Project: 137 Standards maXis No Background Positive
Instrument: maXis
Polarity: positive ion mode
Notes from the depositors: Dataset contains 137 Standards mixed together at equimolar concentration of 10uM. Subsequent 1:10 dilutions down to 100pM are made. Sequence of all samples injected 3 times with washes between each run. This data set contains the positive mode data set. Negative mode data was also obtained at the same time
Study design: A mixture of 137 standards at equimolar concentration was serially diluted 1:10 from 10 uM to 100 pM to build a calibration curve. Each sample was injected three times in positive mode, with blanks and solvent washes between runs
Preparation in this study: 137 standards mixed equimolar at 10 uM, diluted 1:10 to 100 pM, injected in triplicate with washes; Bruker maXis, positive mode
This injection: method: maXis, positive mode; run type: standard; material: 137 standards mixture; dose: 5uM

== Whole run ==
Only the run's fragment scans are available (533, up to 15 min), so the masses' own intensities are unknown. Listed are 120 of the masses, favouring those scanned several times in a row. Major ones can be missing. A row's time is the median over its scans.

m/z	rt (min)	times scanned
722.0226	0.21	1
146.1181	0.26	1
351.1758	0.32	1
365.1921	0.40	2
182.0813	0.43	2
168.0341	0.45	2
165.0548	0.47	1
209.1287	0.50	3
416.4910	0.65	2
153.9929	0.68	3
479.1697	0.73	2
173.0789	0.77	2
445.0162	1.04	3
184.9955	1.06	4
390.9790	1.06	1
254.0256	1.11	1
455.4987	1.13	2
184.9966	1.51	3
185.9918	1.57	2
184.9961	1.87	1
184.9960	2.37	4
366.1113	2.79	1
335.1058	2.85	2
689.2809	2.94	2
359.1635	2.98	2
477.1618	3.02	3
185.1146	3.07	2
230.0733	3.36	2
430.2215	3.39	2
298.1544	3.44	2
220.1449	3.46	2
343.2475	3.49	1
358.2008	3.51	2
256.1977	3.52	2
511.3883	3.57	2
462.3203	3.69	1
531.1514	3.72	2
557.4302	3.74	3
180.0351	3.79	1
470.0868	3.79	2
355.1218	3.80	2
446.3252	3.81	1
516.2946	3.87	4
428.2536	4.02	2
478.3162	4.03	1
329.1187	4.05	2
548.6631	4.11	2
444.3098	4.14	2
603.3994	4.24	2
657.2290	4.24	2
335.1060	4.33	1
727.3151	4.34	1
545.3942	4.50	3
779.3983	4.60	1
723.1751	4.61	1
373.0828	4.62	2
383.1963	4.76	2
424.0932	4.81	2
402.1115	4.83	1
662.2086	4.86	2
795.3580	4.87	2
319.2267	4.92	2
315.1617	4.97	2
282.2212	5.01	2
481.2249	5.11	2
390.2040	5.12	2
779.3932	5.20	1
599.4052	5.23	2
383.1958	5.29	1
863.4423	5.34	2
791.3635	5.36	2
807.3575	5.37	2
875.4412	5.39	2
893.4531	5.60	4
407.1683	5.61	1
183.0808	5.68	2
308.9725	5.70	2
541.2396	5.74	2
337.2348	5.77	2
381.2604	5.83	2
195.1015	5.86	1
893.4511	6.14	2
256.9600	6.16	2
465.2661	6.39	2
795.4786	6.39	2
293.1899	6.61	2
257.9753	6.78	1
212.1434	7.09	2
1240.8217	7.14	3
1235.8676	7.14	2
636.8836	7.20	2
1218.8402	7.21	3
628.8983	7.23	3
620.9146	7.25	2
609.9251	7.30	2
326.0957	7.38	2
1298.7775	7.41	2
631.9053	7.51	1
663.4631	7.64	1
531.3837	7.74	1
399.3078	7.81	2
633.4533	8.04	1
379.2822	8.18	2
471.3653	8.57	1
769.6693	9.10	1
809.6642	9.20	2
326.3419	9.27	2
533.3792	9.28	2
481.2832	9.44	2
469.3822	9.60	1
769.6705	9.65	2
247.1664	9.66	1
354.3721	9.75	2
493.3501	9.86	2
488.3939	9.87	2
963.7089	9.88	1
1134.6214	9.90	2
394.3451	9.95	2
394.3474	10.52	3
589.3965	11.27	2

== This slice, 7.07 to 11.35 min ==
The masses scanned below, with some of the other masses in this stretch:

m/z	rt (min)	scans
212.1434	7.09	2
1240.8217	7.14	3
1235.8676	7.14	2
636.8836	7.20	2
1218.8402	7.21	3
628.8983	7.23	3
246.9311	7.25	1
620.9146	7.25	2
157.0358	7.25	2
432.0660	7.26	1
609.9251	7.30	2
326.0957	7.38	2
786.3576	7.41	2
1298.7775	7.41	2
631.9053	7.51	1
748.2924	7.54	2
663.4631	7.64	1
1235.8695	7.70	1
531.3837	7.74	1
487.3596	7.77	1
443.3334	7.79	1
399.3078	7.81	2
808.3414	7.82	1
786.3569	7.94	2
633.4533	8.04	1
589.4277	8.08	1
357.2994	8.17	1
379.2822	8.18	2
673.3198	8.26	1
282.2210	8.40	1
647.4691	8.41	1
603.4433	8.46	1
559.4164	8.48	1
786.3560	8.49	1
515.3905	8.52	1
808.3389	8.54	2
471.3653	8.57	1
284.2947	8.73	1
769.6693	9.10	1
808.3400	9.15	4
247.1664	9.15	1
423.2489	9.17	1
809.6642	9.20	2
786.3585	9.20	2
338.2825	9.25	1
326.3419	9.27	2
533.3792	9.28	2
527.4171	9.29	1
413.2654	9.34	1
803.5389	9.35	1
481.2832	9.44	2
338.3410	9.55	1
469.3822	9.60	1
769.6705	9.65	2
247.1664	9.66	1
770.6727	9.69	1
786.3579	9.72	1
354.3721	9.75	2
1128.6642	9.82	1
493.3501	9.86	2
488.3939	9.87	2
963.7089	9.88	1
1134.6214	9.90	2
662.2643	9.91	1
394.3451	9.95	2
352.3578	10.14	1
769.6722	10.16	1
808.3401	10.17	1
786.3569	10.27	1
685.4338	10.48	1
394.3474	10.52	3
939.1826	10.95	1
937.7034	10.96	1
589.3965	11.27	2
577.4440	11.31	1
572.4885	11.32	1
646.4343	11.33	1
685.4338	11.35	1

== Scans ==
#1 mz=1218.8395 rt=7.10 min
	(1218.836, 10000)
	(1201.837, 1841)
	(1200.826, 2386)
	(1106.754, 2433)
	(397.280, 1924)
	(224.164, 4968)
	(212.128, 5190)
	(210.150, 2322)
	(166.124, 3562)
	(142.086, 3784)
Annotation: Losses from the precursor: H2O to 1200.826. Likely formula C62H111N11O13 ([M+H]+, ion C62H112N11O13+).

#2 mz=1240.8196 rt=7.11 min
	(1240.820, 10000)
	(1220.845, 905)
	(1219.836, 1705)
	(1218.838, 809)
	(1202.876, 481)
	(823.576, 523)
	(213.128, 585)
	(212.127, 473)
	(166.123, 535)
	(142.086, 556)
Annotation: Elutes with scan 1, and the two masses fit one molecule, C62H111N11O13, as [M+H]+ there and [M+Na]+ here. The ion is then C62H111N11NaO13+.

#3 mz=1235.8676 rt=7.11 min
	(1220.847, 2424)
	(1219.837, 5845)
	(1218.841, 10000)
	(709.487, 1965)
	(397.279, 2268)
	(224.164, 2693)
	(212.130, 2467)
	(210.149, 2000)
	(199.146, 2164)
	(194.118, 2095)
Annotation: Elutes with scan 1, and together they fit one molecule, C62H111N11O13, as [M+H]+ there and [M+NH4]+ here. So this ion is probably C62H115N12O13+.

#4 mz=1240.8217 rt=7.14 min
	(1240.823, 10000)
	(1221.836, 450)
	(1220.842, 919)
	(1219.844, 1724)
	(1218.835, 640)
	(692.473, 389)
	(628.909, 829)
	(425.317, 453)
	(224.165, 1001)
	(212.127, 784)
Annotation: Elutes with scan 1, and the two masses fit one molecule, C62H111N11O13, as [M+H]+ there and [M+Na]+ here. So this ion is probably C62H111N11NaO13+.

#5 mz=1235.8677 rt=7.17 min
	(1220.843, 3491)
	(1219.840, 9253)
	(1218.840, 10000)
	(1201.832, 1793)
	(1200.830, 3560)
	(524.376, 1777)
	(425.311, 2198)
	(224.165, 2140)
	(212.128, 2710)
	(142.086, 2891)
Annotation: Elutes with scan 1, and the two masses fit one molecule, C62H111N11O13, as [M+H]+ there and [M+NH4]+ here. The ion is then C62H115N12O13+.

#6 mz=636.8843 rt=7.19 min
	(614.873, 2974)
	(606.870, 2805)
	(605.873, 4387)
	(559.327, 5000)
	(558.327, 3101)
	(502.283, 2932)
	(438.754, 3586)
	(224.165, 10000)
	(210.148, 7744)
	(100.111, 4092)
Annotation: Losses from the precursor: CH2O to 606.870. Fragments with one fitting formula: 100.111 C6H14N+. No confident formula. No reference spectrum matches.

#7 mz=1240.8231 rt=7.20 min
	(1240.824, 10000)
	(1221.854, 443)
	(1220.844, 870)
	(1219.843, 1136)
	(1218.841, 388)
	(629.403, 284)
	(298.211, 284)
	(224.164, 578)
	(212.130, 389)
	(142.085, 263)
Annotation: Comes out with scan 1, and together they fit one molecule, C62H111N11O13, as [M+H]+ there and [M+Na]+ here. That would make the ion C62H111N11NaO13+.

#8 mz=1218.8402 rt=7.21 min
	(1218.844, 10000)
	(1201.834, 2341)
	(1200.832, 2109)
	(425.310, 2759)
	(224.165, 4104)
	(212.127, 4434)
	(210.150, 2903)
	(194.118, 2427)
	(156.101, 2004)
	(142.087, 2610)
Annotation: Losses from the precursor: H2O to 1200.832. Peaks explained: 224.165 C13H22NO2+, 212.127 C11H18NO3+, 210.150 C12H20NO2+. Likely formula C62H111N11O13 ([M+H]+, ion C62H112N11O13+).

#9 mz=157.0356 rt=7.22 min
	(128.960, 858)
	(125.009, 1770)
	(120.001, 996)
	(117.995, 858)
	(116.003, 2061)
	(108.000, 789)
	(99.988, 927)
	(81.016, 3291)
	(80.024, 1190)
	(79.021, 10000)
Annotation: Losses from the precursor: CH4O to 125.009. Best ion formula, uncertain: C4H13O2S2+. A better scan would help confirm this.

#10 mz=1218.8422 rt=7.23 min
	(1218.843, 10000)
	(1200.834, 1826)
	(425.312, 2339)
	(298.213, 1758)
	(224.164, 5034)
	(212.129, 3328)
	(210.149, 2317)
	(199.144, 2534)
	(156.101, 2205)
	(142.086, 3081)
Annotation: Losses from the precursor: H2O to 1200.834. Fragments: 224.164 C13H22NO2+, 212.129 C11H18NO3+. Likely formula C62H111N11O13 ([M+H]+, ion C62H112N11O13+).

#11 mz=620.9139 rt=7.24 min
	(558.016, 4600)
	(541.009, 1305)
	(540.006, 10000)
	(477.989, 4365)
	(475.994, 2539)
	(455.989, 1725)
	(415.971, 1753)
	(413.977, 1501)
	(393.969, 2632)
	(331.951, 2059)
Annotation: Likely inorganic or metal-containing ion.

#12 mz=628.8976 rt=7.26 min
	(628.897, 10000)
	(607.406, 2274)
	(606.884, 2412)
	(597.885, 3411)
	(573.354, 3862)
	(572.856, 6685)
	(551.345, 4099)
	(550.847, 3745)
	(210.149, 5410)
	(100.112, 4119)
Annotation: Losses from the precursor: C6H6 to 550.847. Fragments with one fitting formula: 100.112 C6H14N+. No confident formula. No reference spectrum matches.

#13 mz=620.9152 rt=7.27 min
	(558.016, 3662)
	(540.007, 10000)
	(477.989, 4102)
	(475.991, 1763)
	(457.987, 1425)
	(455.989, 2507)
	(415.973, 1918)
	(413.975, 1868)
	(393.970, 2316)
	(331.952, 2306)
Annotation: Likely inorganic or metal-containing ion.

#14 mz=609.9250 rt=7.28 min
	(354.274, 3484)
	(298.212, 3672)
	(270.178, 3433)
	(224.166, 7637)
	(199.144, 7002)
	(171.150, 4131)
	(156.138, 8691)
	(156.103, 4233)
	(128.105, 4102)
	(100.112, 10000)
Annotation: Fragments with one fitting formula: 100.112 C6H14N+. No confident formula. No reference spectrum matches.

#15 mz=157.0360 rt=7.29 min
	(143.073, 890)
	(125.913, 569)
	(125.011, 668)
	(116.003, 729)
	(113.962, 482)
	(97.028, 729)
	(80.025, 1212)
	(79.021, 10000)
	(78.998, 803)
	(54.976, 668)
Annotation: Best ion formula, uncertain: C4H13O2S2+. This spectrum alone may not be enough to confirm it.

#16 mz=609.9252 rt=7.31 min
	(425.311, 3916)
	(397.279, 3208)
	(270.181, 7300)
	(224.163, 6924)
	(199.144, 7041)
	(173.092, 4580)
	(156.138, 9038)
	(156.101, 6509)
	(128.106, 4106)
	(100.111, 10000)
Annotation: Fragments with one fitting formula: 100.111 C6H14N+. No confident formula. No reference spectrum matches.

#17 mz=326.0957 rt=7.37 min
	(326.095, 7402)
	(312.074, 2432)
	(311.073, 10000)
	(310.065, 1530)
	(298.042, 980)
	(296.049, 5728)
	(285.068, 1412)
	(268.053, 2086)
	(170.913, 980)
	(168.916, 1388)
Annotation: Fragments: 310.065 C16H12N3O2S+, 296.049 C15H10N3O2S+, 285.068 C15H13N2O2S+, 268.053 C14H10N3OS+. Likely formula C17H15N3O2S ([M+H]+, ion C17H16N3O2S+).

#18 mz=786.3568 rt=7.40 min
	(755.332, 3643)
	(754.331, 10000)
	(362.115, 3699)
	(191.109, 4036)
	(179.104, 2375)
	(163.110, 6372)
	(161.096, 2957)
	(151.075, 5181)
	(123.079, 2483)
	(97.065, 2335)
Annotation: Peaks explained: 754.331 C42H48N3O10+, 179.104 C6H15N2O4+, 161.096 C11H13O+, 151.075 C9H11O2+, 97.065 C6H9O+. Tentative: Rifaximin (C43H51N3O11, [M+H]+), COC1C=COC2(C)Oc3c(C)c(O)c4c(O)c(c5c(nc6cc(C)ccn65)c4c3C2=O)NC(=O)C(C)=CC=CC(C)C(O)C(C)C(O)C(C)C(OC(C)=O)C1C, or a close isomer.

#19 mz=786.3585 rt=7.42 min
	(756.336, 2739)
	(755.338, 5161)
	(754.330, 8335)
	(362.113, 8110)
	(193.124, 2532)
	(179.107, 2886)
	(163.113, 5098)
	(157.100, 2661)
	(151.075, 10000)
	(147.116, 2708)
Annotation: Fragments: 754.330 C42H48N3O10+, 362.113 C20H16N3O4+, 151.075 C9H11O2+. [M+H]+ of C43H51N3O11. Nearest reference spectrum Rifaximin, COC1C=COC2(C)Oc3c(C)c(O)c4c(O)c(c5c(nc6cc(C)ccn65)c4c3C2=O)NC(=O)C(C)=CC=CC(C)C(O)C(C)C(O)C(C)C(OC(C)=O)C1C; the fit is partial, so an isomer is as likely.

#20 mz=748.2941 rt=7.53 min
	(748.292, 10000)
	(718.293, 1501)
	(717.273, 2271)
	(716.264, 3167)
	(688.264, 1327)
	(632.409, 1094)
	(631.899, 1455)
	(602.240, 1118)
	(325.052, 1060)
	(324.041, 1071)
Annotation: Losses from the precursor: CH4O to 716.264, C6H10O4 to 602.240. No confident formula. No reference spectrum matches.

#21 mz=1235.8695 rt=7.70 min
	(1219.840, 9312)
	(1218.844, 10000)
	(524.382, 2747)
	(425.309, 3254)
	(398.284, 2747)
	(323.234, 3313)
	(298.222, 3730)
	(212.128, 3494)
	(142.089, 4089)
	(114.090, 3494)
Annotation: Losses from the precursor: NH3 to 1218.844. Likely formula C62H111N11O13 ([M+NH4]+, ion C62H115N12O13+).
Ranked candidates for C62H111N11O13 [M+NH4]+:
5% CC=CCC(C)C(O)C1C(=O)NC(CC)C(=O)N(C)CC(=O)N(C)C(CC(C)C)C(=O)NC(C)(C(C)O)C(=O)N(C)C(CC(C)C)C(=O)NC(C)C(=O)NC(C)C(=O)N(C)C(CC(C)C)C(=O)N(C)C(CC(C)C)C(=O)N(C)C(C(C)C)C(=O)N1C
4% Cyclosporin C, CC=CCC(C)C(O)C1C(=O)NC(C(C)O)C(=O)N(C)CC(=O)N(C)C(CC(C)C)C(=O)NC(C(C)C)C(=O)N(C)C(CC(C)C)C(=O)NC(C)C(=O)NC(C)C(=O)N(C)C(CC(C)C)C(=O)N(C)C(CC(C)C)C(=O)N(C)C(C(C)C)C(=O)N1C
3% CC=CCC(C)C(O)C1C(=O)NC(CC)C(=O)N(C)CC(=O)N(C)C(CC(C)C)C(=O)NC(C(C)C)C(=O)N(C)C(CC(C)C)C(=O)NC(C)C(=O)NC(C)C(=O)N(C)C(CC(C)C)C(=O)N(C)C(CC(C)C)C(=O)N(C)C(O)(C(C)C)C(=O)N1C
88% something else

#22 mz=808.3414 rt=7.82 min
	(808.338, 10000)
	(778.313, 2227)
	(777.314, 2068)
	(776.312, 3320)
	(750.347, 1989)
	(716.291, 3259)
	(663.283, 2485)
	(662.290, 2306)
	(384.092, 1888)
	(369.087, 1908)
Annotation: Losses from the precursor: CH4O to 776.312. Tentatively Rifaximin, COC1C=COC2(C)Oc3c(C)c(O)c4c(O)c(c5c(nc6cc(C)ccn65)c4c3C2=O)NC(=O)C(C)=CC=CC(C)C(O)C(C)C(O)C(C)C(OC(C)=O)C1C (C43H51N3O11, [M+Na]+).
Ranked candidates for C43H51N3O11 [M+Na]+:
70% Rifaximin, COC1C=COC2(C)Oc3c(C)c(O)c4c(O)c(c5c(nc6cc(C)ccn65)c4c3C2=O)NC(=O)C(C)=CC=CC(C)C(O)C(C)C(O)C(C)C(OC(C)=O)C1C
8% COC1C=COC2(C)Oc3c(C)c(O)c4c(c3C2=O)C(N)=C(Nc2ccccc2)C(=NC(=O)C(C)=CC=CC(C)C(O)C(C)C(O)C(C)C(OC(C)=O)C1C)C4=O
4% COC1C=COC2(C)Oc3c(C)c(O)c4c(O)c(c5c(nc6ccc(C)cn65)c4c3C2=O)NC(=O)C(C)=CC=CC(C)C(O)C(C)C(O)C(C)C(OC(C)=O)C1C
4% COC1C=COC2(C)Oc3c(C)c(O)c4c(O)c(c5c(nc6c(C)cccn65)c4c3C2=O)NC(=O)C(C)=CC=CC(C)C(O)C(C)C(O)C(C)C(OC(C)=O)C1C
3% COC(=O)C1C(C)C(OC)C=COC2(C)Oc3c(C)c(O)c4c(O)c(c5c(nc6cc(C)ccn65)c4c3C2=O)NC(=O)C(C)=CC=CC(C)C(O)C(C)C(O)C1C
11% something else

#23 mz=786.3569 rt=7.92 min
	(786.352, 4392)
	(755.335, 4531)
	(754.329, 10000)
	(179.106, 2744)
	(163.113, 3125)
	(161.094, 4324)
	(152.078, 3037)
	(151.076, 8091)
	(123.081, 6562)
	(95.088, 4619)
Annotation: Assigned product ions: 754.329 C42H48N3O10+, 163.113 C11H15O+, 151.076 C9H11O2+, 123.081 C8H11O+. [M+H]+ of C43H51N3O11: Rifaximin, COC1C=COC2(C)Oc3c(C)c(O)c4c(O)c(c5c(nc6cc(C)ccn65)c4c3C2=O)NC(=O)C(C)=CC=CC(C)C(O)C(C)C(O)C(C)C(OC(C)=O)C1C, or an isomer much like it.
Ranked candidates for C43H51N3O11 [M+H]+:
22% Rifaximin, COC1C=COC2(C)Oc3c(C)c(O)c4c(O)c(c5c(nc6cc(C)ccn65)c4c3C2=O)NC(=O)C(C)=CC=CC(C)C(O)C(C)C(O)C(C)C(OC(C)=O)C1C
18% COC1C=COC2(C)Oc3c(C)c(O)c4c(c3C2=O)C(=N)C(Nc2ccccc2)=C(NC(=O)C(C)=CC=CC(C)C(O)C(C)C(O)C(C)C(OC(C)=O)C1C)C4=O
4% CCc1ccn2c(c1)nc1c3c4c5cc(O)c3c(O)c(c12)NC(=O)C(C)=CC=CC(C)C(O)C(C)C(O)C(C)C(OC(C)=O)C(C)C(OC)C=COC(C)(O5)C4=O
56% something else

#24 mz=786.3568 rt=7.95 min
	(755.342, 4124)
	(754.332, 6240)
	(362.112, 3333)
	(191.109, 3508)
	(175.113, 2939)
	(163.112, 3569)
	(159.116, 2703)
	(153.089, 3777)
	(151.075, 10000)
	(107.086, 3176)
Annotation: Assigned product ions: 754.332 C42H48N3O10+, 163.112 C11H15O+, 151.075 C9H11O2+. [M+H]+ of C43H51N3O11: Rifaximin, COC1C=COC2(C)Oc3c(C)c(O)c4c(O)c(c5c(nc6cc(C)ccn65)c4c3C2=O)NC(=O)C(C)=CC=CC(C)C(O)C(C)C(O)C(C)C(OC(C)=O)C1C, or an isomer much like it.
Ranked candidates for C43H51N3O11 [M+H]+:
23% Rifaximin, COC1C=COC2(C)Oc3c(C)c(O)c4c(O)c(c5c(nc6cc(C)ccn65)c4c3C2=O)NC(=O)C(C)=CC=CC(C)C(O)C(C)C(O)C(C)C(OC(C)=O)C1C
18% COC1C=COC2(C)Oc3c(C)c(O)c4c(c3C2=O)C(=N)C(Nc2ccccc2)=C(NC(=O)C(C)=CC=CC(C)C(O)C(C)C(O)C(C)C(OC(C)=O)C1C)C4=O
4% CCc1ccn2c(c1)nc1c3c4c5cc(O)c3c(O)c(c12)NC(=O)C(C)=CC=CC(C)C(O)C(C)C(O)C(C)C(OC(C)=O)C(C)C(OC)C=COC(C)(O5)C4=O
55% something else

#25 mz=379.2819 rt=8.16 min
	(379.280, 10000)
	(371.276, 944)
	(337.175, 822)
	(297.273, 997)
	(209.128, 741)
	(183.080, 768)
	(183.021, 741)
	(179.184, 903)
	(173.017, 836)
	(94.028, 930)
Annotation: Ion formula C21H40NaO4+; adduct and structure open. This ion alone may not settle the call.

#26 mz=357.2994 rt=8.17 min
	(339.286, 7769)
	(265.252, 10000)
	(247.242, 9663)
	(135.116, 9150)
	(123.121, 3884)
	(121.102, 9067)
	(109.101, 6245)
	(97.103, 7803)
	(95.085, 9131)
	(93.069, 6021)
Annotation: Tentative: MG 18:1 (C21H40O4, [M+H]+).

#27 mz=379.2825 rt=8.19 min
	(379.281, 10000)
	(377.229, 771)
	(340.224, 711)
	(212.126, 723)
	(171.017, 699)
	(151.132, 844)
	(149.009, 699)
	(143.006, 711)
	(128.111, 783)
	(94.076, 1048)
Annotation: Appears at about the same time as scan 26, and the two masses fit one molecule, C21H40O4, as [M+H]+ there and [M+Na]+ here. The ion is then C21H40NaO4+.

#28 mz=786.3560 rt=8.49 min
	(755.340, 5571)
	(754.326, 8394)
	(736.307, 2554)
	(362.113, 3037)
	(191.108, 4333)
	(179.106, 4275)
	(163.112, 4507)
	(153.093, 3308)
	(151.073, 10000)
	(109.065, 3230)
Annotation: Losses from the precursor: CH4O to 754.326. Fragments: 362.113 C20H16N3O4+, 179.106 C11H15O2+, 163.112 C11H15O+, 109.065 C7H9O+. Likely Rifaximin, COC1C=COC2(C)Oc3c(C)c(O)c4c(O)c(c5c(nc6cc(C)ccn65)c4c3C2=O)NC(=O)C(C)=CC=CC(C)C(O)C(C)C(O)C(C)C(OC(C)=O)C1C (C43H51N3O11, [M+H]+).

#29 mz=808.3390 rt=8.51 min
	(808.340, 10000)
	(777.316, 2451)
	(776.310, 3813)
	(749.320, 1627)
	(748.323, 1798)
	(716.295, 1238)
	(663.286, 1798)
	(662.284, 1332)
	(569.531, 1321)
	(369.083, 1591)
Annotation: [M+Na]+ of C43H51N3O11: Rifaximin, COC1C=COC2(C)Oc3c(C)c(O)c4c(O)c(c5c(nc6cc(C)ccn65)c4c3C2=O)NC(=O)C(C)=CC=CC(C)C(O)C(C)C(O)C(C)C(OC(C)=O)C1C, or an isomer much like it.
Ranked candidates for C43H51N3O11 [M+Na]+:
28% Rifaximin, COC1C=COC2(C)Oc3c(C)c(O)c4c(O)c(c5c(nc6cc(C)ccn65)c4c3C2=O)NC(=O)C(C)=CC=CC(C)C(O)C(C)C(O)C(C)C(OC(C)=O)C1C
6% COC1C=COC2(C)Oc3c(C)c(O)c4c(c3C2=O)C(=N)C(Nc2ccccc2)=C(NC(=O)C(C)=CC=CC(C)C(O)C(C)C(O)C(C)C(OC(C)=O)C1C)C4=O
4% CCc1ccn2c(c1)nc1c3c4c5cc(O)c3c(O)c(c12)NC(=O)C(C)=CC=CC(C)C(O)C(C)C(O)C(C)C(OC(C)=O)C(C)C(OC)C=COC(C)(O5)C4=O
3% COC1C=COC2(C)Oc3c(C)c(O)c4c(O)c(c5c(nc6c(C)cccn65)c4c3C2=O)NC(=O)C(C)=CC=CC(C)C(O)C(C)C(O)C(C)C(OC(C)=O)C1C
59% something else

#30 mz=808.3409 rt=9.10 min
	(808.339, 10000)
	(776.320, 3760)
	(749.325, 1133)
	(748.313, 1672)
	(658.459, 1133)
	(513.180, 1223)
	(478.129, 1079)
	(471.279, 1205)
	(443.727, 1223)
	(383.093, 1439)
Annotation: Assigned ions: 776.320 C42H47N3NaO10+, 748.313 C42H47NNaO10+. [M+Na]+ of C43H51N3O11; probably Rifaximin, COC1C=COC2(C)Oc3c(C)c(O)c4c(O)c(c5c(nc6cc(C)ccn65)c4c3C2=O)NC(=O)C(C)=CC=CC(C)C(O)C(C)C(O)C(C)C(OC(C)=O)C1C or a near isomer.
Ranked candidates for C43H51N3O11 [M+Na]+:
36% Rifaximin, COC1C=COC2(C)Oc3c(C)c(O)c4c(O)c(c5c(nc6cc(C)ccn65)c4c3C2=O)NC(=O)C(C)=CC=CC(C)C(O)C(C)C(O)C(C)C(OC(C)=O)C1C
10% COC(=O)C1C(C)C(OC)C=COC2(C)Oc3c(C)c(O)c4c(O)c(c5c(nc6cc(C)ccn65)c4c3C2=O)NC(=O)C(C)=CC=CC(C)C(O)C(C)C(O)C1C
6% COC1C=COC2(C)Oc3c(C)c(O)c4c(c3C2=O)C(N)=C(Nc2ccccc2)C(=NC(=O)C(C)=CC=CC(C)C(O)C(C)C(O)C(C)C(OC(C)=O)C1C)C4=O
5% COC1C=COC2(C)Oc3c(C)c(O)c4c(O)c(c5c(nc6cc(C)ccn65)c4c3C2=O)NC(=O)C(C)=CC=CC(C)C(O)C(C)C(O)CC(C)(OC(C)=O)C1C
43% something else

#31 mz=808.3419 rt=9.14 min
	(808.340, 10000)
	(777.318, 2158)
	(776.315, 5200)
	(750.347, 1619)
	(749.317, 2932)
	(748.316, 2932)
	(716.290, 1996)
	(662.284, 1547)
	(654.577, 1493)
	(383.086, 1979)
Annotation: Losses from the precursor: CH4O to 776.315, C2H4O2 to 748.316, C6H10O4 to 662.284. Tentatively Rifaximin, COC1C=COC2(C)Oc3c(C)c(O)c4c(O)c(c5c(nc6cc(C)ccn65)c4c3C2=O)NC(=O)C(C)=CC=CC(C)C(O)C(C)C(O)C(C)C(OC(C)=O)C1C (C43H51N3O11, [M+Na]+).
Ranked candidates for C43H51N3O11 [M+Na]+:
67% Rifaximin, COC1C=COC2(C)Oc3c(C)c(O)c4c(O)c(c5c(nc6cc(C)ccn65)c4c3C2=O)NC(=O)C(C)=CC=CC(C)C(O)C(C)C(O)C(C)C(OC(C)=O)C1C
9% COC1C=COC2(C)Oc3c(C)c(O)c4c(c3C2=O)C(N)=C(Nc2ccccc2)C(=NC(=O)C(C)=CC=CC(C)C(O)C(C)C(O)C(C)C(OC(C)=O)C1C)C4=O
6% COC1C=COC2(C)Oc3c(C)c(O)c4c(O)c(c5c(nc6cc(C)ccn65)c4c3C2=O)NC(=O)C(C)=CC=CC(C)C(O)C(C)C(O)CC(C)(OC(C)=O)C1C
5% COC1C=COC2(C)Oc3c(C)c(O)c4c(O)c(c5c(nc6c(C)cccn65)c4c3C2=O)NC(=O)C(C)=CC=CC(C)C(O)C(C)C(O)C(C)C(OC(C)=O)C1C
4% COC1C=COC2(C)Oc3c(C)c(O)c4c(O)c(c5c(nc6ccc(C)cn65)c4c3C2=O)NC(=O)C(C)=CC=CC(C)C(O)C(C)C(O)C(C)C(OC(C)=O)C1C
9% something else

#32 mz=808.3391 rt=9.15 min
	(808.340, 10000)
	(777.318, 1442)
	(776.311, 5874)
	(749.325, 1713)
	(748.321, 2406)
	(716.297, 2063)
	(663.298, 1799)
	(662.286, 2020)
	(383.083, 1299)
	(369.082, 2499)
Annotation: [M+Na]+ of C43H51N3O11: Rifaximin, COC1C=COC2(C)Oc3c(C)c(O)c4c(O)c(c5c(nc6cc(C)ccn65)c4c3C2=O)NC(=O)C(C)=CC=CC(C)C(O)C(C)C(O)C(C)C(OC(C)=O)C1C, or an isomer much like it.
Ranked candidates for C43H51N3O11 [M+Na]+:
27% Rifaximin, COC1C=COC2(C)Oc3c(C)c(O)c4c(O)c(c5c(nc6cc(C)ccn65)c4c3C2=O)NC(=O)C(C)=CC=CC(C)C(O)C(C)C(O)C(C)C(OC(C)=O)C1C
6% COC1C=COC2(C)Oc3c(C)c(O)c4c(c3C2=O)C(=N)C(Nc2ccccc2)=C(NC(=O)C(C)=CC=CC(C)C(O)C(C)C(O)C(C)C(OC(C)=O)C1C)C4=O
4% CCc1ccn2c(c1)nc1c3c4c5cc(O)c3c(O)c(c12)NC(=O)C(C)=CC=CC(C)C(O)C(C)C(O)C(C)C(OC(C)=O)C(C)C(OC)C=COC(C)(O5)C4=O
3% COC1C=COC2(C)Oc3c(C)c(O)c4c(O)c(c5c(nc6c(C)cccn65)c4c3C2=O)NC(=O)C(C)=CC=CC(C)C(O)C(C)C(O)C(C)C(OC(C)=O)C1C
60% something else

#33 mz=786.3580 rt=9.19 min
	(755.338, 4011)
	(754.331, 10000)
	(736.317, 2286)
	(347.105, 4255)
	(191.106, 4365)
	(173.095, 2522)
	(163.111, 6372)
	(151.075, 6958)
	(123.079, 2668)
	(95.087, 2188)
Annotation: Neutral losses: CH4O (methanol) to 754.331. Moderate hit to Rifaximin, COC1C=COC2(C)Oc3c(C)c(O)c4c(O)c(c5c(nc6cc(C)ccn65)c4c3C2=O)NC(=O)C(C)=CC=CC(C)C(O)C(C)C(O)C(C)C(OC(C)=O)C1C; C43H51N3O11 as [M+H]+. The formula is firmer than the structure.

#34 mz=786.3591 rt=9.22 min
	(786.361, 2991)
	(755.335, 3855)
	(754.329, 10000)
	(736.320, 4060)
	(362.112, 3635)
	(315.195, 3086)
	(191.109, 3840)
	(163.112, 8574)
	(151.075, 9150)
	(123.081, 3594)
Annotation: Assigned ions: 754.329 C42H48N3O10+, 151.075 C9H11O2+. Level 3: C43H51N3O11 | [M+H]+ | Rifaximin or isomer | C1=COC2(C)Oc3c(C)c(O)c4c(O)c(c5c(nc6cc(C)ccn65)c4c3C2=O)NC(=O)C(C)=CC=CC(C)C(O)C(C)C(O)C(C)C(OC(C)=O)C(C)C1OC

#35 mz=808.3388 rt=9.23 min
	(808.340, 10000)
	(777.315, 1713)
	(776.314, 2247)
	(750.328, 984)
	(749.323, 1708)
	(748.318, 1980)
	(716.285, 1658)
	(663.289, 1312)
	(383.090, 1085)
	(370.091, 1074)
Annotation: Losses from the precursor: CH4O to 776.314, C2H4O2 to 748.318. Fragments: 776.314 C42H47N3NaO10+, 750.328 C42H49NNaO10+. Tentatively Rifaximin, COC1C=COC2(C)Oc3c(C)c(O)c4c(O)c(c5c(nc6cc(C)ccn65)c4c3C2=O)NC(=O)C(C)=CC=CC(C)C(O)C(C)C(O)C(C)C(OC(C)=O)C1C (C43H51N3O11, [M+Na]+).
Ranked candidates for C43H51N3O11 [M+Na]+:
69% Rifaximin, COC1C=COC2(C)Oc3c(C)c(O)c4c(O)c(c5c(nc6cc(C)ccn65)c4c3C2=O)NC(=O)C(C)=CC=CC(C)C(O)C(C)C(O)C(C)C(OC(C)=O)C1C
8% COC1C=COC2(C)Oc3c(C)c(O)c4c(c3C2=O)C(N)=C(Nc2ccccc2)C(=NC(=O)C(C)=CC=CC(C)C(O)C(C)C(O)C(C)C(OC(C)=O)C1C)C4=O
7% COC1C=COC2(C)Oc3c(C)c(O)c4c(O)c(c5c(nc6c(C)cccn65)c4c3C2=O)NC(=O)C(C)=CC=CC(C)C(O)C(C)C(O)C(C)C(OC(C)=O)C1C
5% CCc1ccn2c(c1)nc1c3c4c5cc(O)c3c(O)c(c12)NC(=O)C(C)=CC=CC(C)C(O)C(C)C(O)C(C)C(OC(C)=O)C(C)C(OC)C=COC(C)(O5)C4=O
4% COC1C=COC2(C)Oc3c(C)c(O)c4c(O)c(c5c(nc6ccc(C)cn65)c4c3C2=O)NC(=O)C(C)=CC=CC(C)C(O)C(C)C(O)C(C)C(OC(C)=O)C1C
7% something else

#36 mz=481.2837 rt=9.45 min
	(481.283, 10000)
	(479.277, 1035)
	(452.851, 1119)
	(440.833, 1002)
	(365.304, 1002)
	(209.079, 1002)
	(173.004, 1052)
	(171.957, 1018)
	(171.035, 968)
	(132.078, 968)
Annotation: Best ion formula, uncertain: C28H43NaO3P+. This ion alone may not settle the call.

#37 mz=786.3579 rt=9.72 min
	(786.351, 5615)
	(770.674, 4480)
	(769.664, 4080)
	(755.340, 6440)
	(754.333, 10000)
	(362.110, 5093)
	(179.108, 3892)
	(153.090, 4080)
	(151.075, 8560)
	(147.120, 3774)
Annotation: Losses from the precursor: CH4O to 754.333. No confident formula. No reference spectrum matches.

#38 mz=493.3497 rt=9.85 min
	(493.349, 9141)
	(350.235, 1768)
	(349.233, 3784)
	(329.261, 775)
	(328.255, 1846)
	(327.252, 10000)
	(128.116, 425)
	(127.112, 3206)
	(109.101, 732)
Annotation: Best ion formula, uncertain: C27H50NaO6+.

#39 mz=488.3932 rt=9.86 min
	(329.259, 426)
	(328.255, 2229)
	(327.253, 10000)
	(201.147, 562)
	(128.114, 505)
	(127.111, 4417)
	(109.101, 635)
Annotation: Fragments: 327.253 C19H35O4+, 127.111 C8H15O+. Best ion formula, uncertain: C27H54NO6+.

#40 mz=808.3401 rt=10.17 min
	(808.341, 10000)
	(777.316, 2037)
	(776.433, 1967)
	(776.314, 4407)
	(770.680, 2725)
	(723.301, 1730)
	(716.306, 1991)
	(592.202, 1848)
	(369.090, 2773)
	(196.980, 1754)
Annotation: Losses from the precursor: CH4O to 776.314. Fragment formulas: 776.314 C42H47N3NaO10+, 196.980 C4H2N2NaO6+. Tentatively Rifaximin, COC1C=COC2(C)Oc3c(C)c(O)c4c(O)c(c5c(nc6cc(C)ccn65)c4c3C2=O)NC(=O)C(C)=CC=CC(C)C(O)C(C)C(O)C(C)C(OC(C)=O)C1C (C43H51N3O11, [M+Na]+).

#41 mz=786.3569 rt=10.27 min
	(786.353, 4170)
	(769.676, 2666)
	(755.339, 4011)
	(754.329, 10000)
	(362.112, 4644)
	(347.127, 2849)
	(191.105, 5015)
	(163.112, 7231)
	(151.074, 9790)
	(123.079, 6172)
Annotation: Losses from the precursor: CH4O to 754.329. Assigned ions: 754.329 C42H48N3O10+, 151.074 C9H11O2+. Tentatively Rifaximin, COC1C=COC2(C)Oc3c(C)c(O)c4c(O)c(c5c(nc6cc(C)ccn65)c4c3C2=O)NC(=O)C(C)=CC=CC(C)C(O)C(C)C(O)C(C)C(OC(C)=O)C1C (C43H51N3O11, [M+H]+).
Ranked candidates for C43H51N3O11 [M+H]+:
65% Rifaximin, COC1C=COC2(C)Oc3c(C)c(O)c4c(O)c(c5c(nc6cc(C)ccn65)c4c3C2=O)NC(=O)C(C)=CC=CC(C)C(O)C(C)C(O)C(C)C(OC(C)=O)C1C
13% COC1C=COC2(C)Oc3c(C)c(O)c4c(c3C2=O)C(N)=C(Nc2ccccc2)C(=NC(=O)C(C)=CC=CC(C)C(O)C(C)C(O)C(C)C(OC(C)=O)C1C)C4=O
4% COC(=O)C1C(C)C(OC)C=COC2(C)Oc3c(C)c(O)c4c(O)c(c5c(nc6cc(C)ccn65)c4c3C2=O)NC(=O)C(C)=CC=CC(C)C(O)C(C)C(O)C1C
4% CCc1ccn2c(c1)nc1c3c4c5cc(O)c3c(O)c(c12)NC(=O)C(C)=CC=CC(C)C(O)C(C)C(O)C(C)C(OC(C)=O)C(C)C(OC)C=COC(C)(O5)C4=O
14% something else

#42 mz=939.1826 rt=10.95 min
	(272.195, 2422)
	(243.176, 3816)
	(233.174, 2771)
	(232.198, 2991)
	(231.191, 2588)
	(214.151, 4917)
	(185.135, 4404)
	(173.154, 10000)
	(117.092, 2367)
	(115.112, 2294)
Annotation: Fragments with one fitting formula: 117.092 C6H13O2+. No confident formula. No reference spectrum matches.

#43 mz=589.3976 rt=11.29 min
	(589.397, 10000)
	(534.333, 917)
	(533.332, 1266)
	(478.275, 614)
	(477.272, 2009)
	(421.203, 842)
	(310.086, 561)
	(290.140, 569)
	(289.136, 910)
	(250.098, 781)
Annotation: Losses from the precursor: C4H8 to 533.332. Best ion formula, uncertain: C33H57N4OS2+.
Ranked candidates for C33H56N4OS2 [M+H]+:
43% CCCCCCCCSc1nc(Nc2cc(C(C)(C)C)c(O)c(C(C)(C)C)c2)nc(SCCCCCCCC)n1
57% something else

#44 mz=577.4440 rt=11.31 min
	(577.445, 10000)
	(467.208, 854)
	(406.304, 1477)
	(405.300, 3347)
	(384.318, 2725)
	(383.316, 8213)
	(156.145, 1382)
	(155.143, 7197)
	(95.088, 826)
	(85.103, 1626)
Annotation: Best ion formula, uncertain: C33H62NaO6+.

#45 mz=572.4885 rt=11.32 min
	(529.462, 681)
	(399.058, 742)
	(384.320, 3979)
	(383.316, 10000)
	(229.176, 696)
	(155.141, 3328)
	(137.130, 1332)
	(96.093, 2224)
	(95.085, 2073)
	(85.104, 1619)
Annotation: triacylglycerol; TG 30:0; C33H62O6; [M+NH4]+. Only the total of carbons and double bonds is known.

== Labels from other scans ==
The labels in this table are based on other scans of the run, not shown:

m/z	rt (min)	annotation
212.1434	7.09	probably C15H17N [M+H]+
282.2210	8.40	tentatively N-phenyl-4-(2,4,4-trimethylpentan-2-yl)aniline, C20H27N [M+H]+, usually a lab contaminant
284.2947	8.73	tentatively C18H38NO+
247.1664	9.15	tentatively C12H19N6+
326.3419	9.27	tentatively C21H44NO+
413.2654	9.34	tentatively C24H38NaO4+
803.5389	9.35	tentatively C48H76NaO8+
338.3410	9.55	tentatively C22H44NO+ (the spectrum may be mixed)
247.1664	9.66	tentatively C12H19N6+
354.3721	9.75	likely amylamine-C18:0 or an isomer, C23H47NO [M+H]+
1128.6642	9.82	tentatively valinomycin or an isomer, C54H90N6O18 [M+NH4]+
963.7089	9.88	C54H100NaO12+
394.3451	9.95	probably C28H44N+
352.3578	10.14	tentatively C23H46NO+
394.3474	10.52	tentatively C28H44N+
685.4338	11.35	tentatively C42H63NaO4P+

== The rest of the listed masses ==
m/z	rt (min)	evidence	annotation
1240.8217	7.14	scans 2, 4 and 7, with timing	probably [M+Na]+ of the molecule that gives 1218.8402 (C62H111N11O13)
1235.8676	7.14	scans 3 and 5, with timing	probably [M+NH4]+ of the molecule that gives 1218.8402 (C62H111N11O13)
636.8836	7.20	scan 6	unknown
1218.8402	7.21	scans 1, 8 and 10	probably C62H111N11O13 [M+H]+
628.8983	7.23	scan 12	unknown
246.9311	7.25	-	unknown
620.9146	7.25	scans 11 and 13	probably an inorganic or metal-containing ion
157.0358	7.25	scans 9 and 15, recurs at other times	tentatively C4H13O2S2+ (perhaps background, or a peak's tail)
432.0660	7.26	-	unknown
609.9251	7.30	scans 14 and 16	unknown
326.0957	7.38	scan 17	probably C17H15N3O2S [M+H]+
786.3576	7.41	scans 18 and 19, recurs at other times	tentatively Rifaximin or an isomer, C43H51N3O11 [M+H]+ (perhaps background, or a peak's tail)
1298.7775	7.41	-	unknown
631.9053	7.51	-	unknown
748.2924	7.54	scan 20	unknown
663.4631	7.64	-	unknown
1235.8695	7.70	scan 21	probably C62H111N11O13 [M+NH4]+
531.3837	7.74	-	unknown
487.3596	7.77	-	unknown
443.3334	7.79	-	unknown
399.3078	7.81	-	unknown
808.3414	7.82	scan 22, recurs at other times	tentatively Rifaximin, C43H51N3O11 [M+Na]+ (perhaps background, or a peak's tail)
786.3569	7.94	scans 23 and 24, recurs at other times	Rifaximin or an isomer, C43H51N3O11 [M+H]+ (perhaps background, or a peak's tail)
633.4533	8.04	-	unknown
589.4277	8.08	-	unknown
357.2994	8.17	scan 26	tentatively MG 18:1 or an isomer, C21H40O4 [M+H]+
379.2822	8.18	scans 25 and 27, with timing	probably [M+Na]+ of the molecule that gives 357.2994 (tentatively MG 18:1 or an isomer)
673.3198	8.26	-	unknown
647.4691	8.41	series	likely a PEG-type polymer or detergent, one of a series 44.026 Da apart in neutral mass
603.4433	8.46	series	likely a PEG-type polymer or detergent, one of a series 44.026 Da apart in neutral mass
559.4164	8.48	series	likely a PEG-type polymer or detergent, one of a series 44.026 Da apart in neutral mass
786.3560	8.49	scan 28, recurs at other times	likely Rifaximin, C43H51N3O11 [M+H]+ (perhaps background, or a peak's tail)
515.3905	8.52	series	likely a PEG-type polymer or detergent, one of a series 44.026 Da apart in neutral mass
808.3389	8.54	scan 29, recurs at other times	Rifaximin or an isomer, C43H51N3O11 [M+Na]+ (perhaps background, or a peak's tail)
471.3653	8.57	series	likely a PEG-type polymer or detergent, one of a series 44.026 Da apart in neutral mass
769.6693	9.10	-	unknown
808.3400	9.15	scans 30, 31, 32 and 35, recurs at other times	likely Rifaximin or an isomer, C43H51N3O11 [M+Na]+ (perhaps background, or a peak's tail)
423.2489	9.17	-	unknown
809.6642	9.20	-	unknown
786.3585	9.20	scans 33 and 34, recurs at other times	tentatively Rifaximin or an isomer, C43H51N3O11 [M+H]+ (perhaps background, or a peak's tail)
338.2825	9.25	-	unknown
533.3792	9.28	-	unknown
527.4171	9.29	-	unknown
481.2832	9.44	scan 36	tentatively C28H43NaO3P+
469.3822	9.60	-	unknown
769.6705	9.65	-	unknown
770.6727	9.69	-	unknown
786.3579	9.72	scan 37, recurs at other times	unknown (perhaps background, or a peak's tail)
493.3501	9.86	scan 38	tentatively C27H50NaO6+
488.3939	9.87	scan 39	tentatively C27H54NO6+
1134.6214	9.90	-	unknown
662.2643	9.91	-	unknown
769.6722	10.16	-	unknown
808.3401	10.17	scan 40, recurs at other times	tentatively Rifaximin, C43H51N3O11 [M+Na]+ (perhaps background, or a peak's tail)
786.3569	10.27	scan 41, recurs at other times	tentatively Rifaximin, C43H51N3O11 [M+H]+ (perhaps background, or a peak's tail)
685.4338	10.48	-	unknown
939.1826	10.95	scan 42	unknown
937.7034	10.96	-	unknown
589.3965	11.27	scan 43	tentatively C33H57N4OS2+
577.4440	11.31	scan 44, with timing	probably [M+Na]+ of the molecule that gives 572.4885 (TG 30:0)
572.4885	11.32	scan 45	TG 30:0, C33H62O6 [M+NH4]+
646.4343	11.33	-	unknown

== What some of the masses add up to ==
- At 7.21 min, 3 masses probably come from one molecule, C62H111N11O13: 1218.8402 [M+H]+, 1240.8217 [M+Na]+ and 1235.8676 [M+NH4]+.
- At 8.17 min, 2 masses probably come from one molecule, tentatively MG 18:1 or an isomer (C21H40O4): 357.2994 [M+H]+ and 379.2822 [M+Na]+.
- At 11.32 min, 2 masses probably come from one molecule, TG 30:0 (C33H62O6): 572.4885 [M+NH4]+ and 577.4440 [M+Na]+.